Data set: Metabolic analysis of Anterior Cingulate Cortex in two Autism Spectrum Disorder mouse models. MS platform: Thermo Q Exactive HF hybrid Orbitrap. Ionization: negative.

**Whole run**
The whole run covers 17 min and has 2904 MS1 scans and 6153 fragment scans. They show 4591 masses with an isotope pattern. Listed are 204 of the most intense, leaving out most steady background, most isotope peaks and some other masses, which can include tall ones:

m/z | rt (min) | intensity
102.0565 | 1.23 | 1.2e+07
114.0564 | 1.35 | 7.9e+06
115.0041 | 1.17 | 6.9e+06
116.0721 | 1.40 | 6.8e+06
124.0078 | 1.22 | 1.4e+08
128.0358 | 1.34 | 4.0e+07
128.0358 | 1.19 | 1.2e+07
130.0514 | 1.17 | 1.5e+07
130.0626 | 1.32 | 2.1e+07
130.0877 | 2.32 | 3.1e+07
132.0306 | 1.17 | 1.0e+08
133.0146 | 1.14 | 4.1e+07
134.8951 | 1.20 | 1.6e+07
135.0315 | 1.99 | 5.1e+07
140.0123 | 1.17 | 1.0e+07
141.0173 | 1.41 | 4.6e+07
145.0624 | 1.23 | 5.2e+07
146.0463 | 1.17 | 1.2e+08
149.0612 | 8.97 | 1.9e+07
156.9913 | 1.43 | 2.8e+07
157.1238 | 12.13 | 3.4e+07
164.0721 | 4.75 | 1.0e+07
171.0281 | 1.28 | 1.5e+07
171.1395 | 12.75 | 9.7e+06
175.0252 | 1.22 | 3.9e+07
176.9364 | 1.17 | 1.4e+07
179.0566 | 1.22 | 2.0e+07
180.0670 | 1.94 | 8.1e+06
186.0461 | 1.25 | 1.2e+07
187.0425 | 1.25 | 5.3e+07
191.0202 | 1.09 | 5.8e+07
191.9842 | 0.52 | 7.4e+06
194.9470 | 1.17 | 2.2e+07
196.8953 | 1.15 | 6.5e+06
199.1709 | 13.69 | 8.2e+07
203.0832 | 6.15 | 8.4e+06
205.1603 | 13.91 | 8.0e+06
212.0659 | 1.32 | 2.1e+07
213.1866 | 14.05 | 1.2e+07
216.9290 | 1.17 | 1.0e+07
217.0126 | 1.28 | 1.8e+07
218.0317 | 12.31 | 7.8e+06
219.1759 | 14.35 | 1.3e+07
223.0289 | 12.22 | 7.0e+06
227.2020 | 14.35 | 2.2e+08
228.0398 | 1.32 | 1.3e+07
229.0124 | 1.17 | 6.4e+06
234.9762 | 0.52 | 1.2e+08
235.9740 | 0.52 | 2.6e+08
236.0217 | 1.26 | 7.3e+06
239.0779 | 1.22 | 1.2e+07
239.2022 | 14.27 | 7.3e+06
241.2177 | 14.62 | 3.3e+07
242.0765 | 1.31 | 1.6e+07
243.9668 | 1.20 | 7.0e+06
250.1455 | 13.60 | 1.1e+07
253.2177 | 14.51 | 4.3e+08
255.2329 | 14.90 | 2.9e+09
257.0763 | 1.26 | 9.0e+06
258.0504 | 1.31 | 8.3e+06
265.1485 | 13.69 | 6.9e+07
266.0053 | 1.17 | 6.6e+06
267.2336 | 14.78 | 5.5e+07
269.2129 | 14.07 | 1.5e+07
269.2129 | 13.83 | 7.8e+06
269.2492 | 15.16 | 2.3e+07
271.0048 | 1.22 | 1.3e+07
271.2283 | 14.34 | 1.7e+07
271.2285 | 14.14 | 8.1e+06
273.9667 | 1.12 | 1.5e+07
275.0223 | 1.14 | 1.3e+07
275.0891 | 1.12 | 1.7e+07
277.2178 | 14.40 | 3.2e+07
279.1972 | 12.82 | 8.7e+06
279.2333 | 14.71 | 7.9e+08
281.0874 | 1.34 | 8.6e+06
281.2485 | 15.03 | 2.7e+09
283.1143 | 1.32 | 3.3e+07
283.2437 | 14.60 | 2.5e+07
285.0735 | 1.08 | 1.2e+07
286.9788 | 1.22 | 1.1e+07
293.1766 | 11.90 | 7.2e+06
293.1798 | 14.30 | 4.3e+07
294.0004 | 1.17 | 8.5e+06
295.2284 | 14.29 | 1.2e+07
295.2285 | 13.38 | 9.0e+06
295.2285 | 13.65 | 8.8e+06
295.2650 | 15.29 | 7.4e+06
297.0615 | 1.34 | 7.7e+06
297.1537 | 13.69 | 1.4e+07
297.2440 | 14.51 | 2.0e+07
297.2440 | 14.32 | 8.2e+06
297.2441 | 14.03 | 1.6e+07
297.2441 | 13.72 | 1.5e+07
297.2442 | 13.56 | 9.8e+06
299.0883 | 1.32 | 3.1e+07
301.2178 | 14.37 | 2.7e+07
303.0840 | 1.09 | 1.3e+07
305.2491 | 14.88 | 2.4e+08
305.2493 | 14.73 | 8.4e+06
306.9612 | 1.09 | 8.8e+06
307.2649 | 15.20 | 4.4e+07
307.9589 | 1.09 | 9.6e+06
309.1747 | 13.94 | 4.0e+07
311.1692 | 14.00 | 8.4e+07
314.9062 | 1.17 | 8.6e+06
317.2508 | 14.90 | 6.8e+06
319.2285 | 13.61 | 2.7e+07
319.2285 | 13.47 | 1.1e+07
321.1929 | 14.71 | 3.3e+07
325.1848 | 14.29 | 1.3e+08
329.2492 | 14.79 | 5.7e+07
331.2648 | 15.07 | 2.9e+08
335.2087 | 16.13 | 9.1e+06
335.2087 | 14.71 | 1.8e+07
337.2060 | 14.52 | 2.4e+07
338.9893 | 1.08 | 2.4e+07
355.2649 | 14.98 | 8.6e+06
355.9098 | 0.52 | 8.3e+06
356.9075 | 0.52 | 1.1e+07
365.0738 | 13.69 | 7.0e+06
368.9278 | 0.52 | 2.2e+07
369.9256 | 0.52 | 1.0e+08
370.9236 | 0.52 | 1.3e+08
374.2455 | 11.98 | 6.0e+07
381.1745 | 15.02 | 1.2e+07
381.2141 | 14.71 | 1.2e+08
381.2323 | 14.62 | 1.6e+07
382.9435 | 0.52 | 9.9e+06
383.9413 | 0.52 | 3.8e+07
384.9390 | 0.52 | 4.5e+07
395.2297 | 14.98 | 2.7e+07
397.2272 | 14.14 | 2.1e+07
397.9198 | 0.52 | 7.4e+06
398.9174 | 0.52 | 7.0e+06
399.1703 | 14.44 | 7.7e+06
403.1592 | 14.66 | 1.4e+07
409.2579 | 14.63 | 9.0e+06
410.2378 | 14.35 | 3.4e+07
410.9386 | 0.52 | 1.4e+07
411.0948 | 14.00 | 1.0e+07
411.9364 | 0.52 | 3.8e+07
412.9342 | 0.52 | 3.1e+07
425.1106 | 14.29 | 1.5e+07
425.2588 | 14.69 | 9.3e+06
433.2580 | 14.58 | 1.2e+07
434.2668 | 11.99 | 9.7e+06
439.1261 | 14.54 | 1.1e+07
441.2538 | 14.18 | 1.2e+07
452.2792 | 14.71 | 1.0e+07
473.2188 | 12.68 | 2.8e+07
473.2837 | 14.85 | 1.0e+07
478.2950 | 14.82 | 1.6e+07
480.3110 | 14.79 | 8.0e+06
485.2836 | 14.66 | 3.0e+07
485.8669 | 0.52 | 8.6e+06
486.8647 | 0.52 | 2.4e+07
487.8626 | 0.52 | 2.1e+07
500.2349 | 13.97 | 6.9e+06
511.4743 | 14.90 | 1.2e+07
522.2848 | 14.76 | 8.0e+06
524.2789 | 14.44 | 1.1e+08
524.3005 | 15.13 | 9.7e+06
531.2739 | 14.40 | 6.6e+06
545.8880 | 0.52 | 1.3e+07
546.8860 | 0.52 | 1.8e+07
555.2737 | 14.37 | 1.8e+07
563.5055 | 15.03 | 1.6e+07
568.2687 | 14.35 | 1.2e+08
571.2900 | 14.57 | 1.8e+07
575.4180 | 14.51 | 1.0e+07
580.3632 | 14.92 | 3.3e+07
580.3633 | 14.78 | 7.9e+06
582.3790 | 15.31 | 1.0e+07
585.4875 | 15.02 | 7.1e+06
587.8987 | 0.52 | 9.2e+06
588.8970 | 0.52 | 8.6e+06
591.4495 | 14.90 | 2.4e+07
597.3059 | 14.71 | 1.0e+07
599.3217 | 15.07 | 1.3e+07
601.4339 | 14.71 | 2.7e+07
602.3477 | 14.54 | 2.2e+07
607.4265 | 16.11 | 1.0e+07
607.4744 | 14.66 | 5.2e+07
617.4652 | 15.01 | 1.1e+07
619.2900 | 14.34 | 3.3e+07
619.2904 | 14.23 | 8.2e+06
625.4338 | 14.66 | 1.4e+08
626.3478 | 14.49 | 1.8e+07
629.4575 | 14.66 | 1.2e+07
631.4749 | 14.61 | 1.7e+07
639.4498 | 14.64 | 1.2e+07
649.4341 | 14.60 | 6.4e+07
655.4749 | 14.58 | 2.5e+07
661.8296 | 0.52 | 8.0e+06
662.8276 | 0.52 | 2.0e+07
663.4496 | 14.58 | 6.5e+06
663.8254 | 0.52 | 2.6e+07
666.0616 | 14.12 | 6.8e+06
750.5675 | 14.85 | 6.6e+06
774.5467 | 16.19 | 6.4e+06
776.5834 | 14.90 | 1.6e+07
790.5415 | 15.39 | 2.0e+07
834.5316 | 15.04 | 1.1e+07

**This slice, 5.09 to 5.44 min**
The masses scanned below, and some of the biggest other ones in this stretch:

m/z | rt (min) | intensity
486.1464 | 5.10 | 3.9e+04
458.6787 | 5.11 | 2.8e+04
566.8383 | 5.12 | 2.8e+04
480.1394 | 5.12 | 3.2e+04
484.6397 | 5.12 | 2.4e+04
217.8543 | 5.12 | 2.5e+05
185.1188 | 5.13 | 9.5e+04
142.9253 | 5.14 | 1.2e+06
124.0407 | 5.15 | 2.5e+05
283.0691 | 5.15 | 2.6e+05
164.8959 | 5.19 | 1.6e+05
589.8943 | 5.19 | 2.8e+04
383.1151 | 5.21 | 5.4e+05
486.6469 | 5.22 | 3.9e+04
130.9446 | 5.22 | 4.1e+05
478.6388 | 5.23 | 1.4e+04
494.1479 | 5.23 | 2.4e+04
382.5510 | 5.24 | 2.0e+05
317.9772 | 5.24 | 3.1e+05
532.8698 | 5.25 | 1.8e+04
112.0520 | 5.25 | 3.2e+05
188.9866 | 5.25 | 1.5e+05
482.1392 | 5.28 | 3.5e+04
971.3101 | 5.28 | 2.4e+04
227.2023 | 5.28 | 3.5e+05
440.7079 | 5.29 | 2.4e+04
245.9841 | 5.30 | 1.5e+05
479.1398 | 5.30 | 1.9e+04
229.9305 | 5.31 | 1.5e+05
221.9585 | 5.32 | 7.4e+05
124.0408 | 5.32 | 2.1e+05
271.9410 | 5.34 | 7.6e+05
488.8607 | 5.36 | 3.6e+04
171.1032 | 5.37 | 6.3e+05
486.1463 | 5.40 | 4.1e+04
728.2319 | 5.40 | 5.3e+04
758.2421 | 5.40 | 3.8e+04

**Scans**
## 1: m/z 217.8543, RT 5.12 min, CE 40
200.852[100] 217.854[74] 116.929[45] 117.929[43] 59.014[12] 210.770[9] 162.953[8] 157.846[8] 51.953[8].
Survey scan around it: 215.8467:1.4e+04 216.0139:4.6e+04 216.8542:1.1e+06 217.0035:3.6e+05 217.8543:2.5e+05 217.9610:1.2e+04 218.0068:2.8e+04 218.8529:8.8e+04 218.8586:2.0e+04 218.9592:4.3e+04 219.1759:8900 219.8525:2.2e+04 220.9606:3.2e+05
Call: Likely inorganic or metal-containing ion.

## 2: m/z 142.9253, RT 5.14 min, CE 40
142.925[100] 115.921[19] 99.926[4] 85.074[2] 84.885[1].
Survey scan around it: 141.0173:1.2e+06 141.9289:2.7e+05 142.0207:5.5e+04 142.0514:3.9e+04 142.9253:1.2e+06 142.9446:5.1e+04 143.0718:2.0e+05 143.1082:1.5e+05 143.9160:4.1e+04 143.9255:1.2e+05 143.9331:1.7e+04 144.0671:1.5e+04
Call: Ion formula probably C3BrN2-. A better scan would help confirm this.

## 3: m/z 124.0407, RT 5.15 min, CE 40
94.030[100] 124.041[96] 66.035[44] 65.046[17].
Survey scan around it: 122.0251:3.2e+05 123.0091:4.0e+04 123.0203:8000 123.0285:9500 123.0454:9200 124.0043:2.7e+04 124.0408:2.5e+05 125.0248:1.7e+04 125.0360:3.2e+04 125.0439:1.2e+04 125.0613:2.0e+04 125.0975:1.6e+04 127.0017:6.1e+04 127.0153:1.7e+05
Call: C6H6NO2-; most likely C6H7NO2 as [M-H]-. No structure assigned.
Ranked candidates for C6H7NO2 [M-H]-: 5-(hydroxymethyl)-1H-pyrrole-2-carbaldehyde, O=Cc1ccc(CO)[nH]1, p=0.11 | 2-hydroxy-1-(1H-pyrrol-2-yl)ethanone, O=C(CO)c1ccc[nH]1 (in silico), p=0.06 | 6-(hydroxymethyl)pyridin-3-ol, OCc1ccc(O)cn1, p=0.04 | not listed, p=0.79

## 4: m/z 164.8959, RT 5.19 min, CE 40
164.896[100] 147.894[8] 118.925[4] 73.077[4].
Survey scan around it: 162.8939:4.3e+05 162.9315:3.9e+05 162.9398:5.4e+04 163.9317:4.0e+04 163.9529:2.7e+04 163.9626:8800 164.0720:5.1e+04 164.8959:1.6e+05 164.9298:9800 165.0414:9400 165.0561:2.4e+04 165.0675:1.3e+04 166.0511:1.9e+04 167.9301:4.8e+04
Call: Likely inorganic or metal-containing ion. A better scan would help confirm this.

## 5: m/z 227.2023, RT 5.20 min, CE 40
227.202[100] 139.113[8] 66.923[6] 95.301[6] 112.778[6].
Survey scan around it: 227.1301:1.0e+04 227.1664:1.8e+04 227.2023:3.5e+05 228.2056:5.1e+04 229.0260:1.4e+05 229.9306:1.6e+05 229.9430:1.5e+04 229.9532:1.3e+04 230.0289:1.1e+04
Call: Ion formula probably C14H27O2-. A better scan would help confirm this.

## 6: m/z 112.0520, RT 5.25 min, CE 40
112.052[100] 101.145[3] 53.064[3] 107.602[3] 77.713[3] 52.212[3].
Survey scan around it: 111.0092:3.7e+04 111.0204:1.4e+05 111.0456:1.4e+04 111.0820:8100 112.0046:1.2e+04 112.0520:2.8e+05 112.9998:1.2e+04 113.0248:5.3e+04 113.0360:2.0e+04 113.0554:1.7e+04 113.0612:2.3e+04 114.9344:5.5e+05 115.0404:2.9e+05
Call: Ion formula probably C4H6N3O-. A better scan would help confirm this.

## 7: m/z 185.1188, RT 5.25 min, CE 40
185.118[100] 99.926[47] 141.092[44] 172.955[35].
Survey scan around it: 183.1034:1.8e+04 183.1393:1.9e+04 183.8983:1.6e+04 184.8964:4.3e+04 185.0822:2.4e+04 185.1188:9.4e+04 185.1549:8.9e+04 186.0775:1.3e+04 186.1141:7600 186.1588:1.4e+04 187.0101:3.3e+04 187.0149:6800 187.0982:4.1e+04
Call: C10H17O3-; most likely C10H18O3 as [M-H]-. No structure assigned. The spectrum may be mixed.

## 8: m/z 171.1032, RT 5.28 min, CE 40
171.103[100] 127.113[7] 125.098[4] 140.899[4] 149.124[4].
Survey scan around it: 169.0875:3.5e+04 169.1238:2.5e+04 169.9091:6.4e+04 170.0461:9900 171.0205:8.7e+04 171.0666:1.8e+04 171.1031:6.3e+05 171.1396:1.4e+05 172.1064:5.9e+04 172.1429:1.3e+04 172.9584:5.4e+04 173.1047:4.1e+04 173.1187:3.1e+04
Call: Ion formula C9H15O3-; adduct and structure open.

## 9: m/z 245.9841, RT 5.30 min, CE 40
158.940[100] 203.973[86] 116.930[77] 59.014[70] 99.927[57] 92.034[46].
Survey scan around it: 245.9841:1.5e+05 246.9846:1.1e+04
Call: Likely inorganic or metal-containing ion.

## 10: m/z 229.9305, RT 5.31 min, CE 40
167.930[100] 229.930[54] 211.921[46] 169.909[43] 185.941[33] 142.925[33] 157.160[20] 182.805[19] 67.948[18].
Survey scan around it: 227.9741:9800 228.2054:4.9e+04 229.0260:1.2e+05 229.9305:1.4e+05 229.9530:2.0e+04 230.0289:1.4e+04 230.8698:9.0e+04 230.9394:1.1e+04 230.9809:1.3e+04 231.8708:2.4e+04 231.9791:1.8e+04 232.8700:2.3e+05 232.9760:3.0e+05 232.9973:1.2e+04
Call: Likely inorganic or metal-containing ion.

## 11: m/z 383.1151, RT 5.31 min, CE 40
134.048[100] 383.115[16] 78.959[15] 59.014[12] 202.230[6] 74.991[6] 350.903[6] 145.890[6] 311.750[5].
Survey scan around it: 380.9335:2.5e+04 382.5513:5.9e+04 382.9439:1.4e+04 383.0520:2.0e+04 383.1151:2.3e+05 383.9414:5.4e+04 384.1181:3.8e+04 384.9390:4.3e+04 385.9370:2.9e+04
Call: Likely S-adenosylhomocysteine, Nc1ncnc2c1ncn2C1OC(CSCCC(N)C(=O)O)C(O)C1O (C14H20N6O5S, [M-H]-).
Ranked candidates for C14H20N6O5S [M-H]-: S-adenosylhomocysteine, Nc1ncnc2c1ncn2C1OC(CSCCC(N)C(=O)O)C(O)C1O, p=0.77 | not listed, p=0.23

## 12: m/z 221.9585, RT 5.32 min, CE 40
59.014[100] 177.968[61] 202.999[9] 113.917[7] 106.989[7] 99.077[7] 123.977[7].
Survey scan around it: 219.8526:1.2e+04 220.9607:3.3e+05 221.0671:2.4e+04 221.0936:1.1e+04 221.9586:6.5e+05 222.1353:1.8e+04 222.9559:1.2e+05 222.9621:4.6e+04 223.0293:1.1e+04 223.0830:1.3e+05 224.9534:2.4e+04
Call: Mass differences fit CO2 to 177.968.

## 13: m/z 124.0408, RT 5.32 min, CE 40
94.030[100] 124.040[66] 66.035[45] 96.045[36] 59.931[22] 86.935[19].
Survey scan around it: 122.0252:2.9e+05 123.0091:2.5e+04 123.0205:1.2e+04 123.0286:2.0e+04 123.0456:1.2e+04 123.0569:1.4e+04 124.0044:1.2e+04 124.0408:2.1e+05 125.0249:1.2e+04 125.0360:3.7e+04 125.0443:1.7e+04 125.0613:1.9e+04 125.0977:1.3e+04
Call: C6H6NO2-; most likely C6H7NO2 as [M-H]-. No structure assigned. Class: Organooxygen compounds.
Ranked candidates for C6H7NO2 [M-H]-: 5-(hydroxymethyl)-1H-pyrrole-2-carbaldehyde, O=Cc1ccc(CO)[nH]1, p=0.24 | 4-(hydroxymethyl)-1H-pyrrole-2-carbaldehyde, O=Cc1cc(CO)c[nH]1, p=0.13 | 3-(hydroxymethyl)-1H-pyrrole-2-carbaldehyde, O=Cc1[nH]ccc1CO, p=0.09 | not listed, p=0.54

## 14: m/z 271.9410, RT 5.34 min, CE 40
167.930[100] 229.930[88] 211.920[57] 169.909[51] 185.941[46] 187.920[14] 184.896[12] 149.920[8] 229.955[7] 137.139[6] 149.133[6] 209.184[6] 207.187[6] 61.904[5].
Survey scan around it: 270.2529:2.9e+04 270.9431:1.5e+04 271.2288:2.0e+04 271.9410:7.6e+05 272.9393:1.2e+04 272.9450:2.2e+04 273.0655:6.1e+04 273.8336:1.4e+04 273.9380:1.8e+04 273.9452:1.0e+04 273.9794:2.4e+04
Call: Likely inorganic or metal-containing ion.

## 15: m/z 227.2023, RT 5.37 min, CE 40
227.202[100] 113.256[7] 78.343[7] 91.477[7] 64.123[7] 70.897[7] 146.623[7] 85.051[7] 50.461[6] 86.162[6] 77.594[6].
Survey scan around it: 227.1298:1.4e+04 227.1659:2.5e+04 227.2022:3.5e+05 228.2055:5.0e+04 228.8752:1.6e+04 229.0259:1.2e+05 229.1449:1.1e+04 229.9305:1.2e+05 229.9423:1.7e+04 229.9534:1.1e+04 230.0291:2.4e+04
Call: Ion formula C14H27O2-; adduct and structure open. A better scan would help confirm this.

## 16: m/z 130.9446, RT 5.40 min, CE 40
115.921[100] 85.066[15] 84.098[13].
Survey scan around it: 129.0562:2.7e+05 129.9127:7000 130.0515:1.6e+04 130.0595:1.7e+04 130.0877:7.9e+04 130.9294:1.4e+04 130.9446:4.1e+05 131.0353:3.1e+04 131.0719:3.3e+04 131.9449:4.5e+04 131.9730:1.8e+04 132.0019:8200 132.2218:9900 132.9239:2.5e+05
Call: Likely inorganic or metal-containing ion. A better scan would help confirm this.

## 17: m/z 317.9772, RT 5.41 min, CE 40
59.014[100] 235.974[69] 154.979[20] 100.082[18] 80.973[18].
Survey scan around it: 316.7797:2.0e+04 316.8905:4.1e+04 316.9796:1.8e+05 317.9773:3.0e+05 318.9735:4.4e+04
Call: Likely salt cluster ion: C6H11NO8PNaK-. A better scan would help confirm this.

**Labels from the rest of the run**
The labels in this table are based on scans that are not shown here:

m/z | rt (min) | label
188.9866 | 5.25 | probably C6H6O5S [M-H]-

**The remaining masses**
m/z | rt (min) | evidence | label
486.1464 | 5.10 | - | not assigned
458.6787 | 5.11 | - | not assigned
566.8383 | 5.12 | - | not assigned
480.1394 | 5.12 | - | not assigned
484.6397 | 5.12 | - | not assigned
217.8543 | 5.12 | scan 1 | probably an inorganic or metal-containing ion
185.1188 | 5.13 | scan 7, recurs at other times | probably C10H18O3 [M-H]- (the spectrum may be mixed) (perhaps background, or a peak's tail)
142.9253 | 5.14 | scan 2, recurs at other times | tentatively C3BrN2- (perhaps background, or a peak's tail)
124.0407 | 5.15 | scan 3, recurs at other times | probably C6H7NO2 [M-H]- (perhaps background, or a peak's tail)
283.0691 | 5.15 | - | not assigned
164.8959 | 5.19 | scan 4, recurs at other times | probably an inorganic or metal-containing ion (perhaps background, or a peak's tail)
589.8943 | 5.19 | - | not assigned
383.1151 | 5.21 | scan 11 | likely S-adenosylhomocysteine, C14H20N6O5S [M-H]-
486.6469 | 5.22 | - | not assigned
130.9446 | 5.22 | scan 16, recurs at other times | probably an inorganic or metal-containing ion (perhaps background, or a peak's tail)
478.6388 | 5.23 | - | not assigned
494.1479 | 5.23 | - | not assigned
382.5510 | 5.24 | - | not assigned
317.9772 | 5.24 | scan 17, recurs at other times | probably a salt cluster ion (perhaps background, or a peak's tail)
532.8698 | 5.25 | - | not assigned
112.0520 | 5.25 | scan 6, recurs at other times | tentatively C4H6N3O- (perhaps background, or a peak's tail)
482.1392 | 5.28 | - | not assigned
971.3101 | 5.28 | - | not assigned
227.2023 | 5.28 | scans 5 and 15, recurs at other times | tentatively C14H27O2- (perhaps background, or a peak's tail)
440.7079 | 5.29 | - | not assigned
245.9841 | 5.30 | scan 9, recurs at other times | probably an inorganic or metal-containing ion (perhaps background, or a peak's tail)
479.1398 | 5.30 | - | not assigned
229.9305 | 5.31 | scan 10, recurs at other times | probably an inorganic or metal-containing ion (perhaps background, or a peak's tail)
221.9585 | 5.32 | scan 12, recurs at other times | not assigned (perhaps background, or a peak's tail)
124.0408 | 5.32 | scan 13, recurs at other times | probably C6H7NO2 [M-H]- (perhaps background, or a peak's tail)
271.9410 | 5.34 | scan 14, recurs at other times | probably an inorganic or metal-containing ion (perhaps background, or a peak's tail)
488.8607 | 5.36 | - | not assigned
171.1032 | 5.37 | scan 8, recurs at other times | C9H15O3- (perhaps background, or a peak's tail)
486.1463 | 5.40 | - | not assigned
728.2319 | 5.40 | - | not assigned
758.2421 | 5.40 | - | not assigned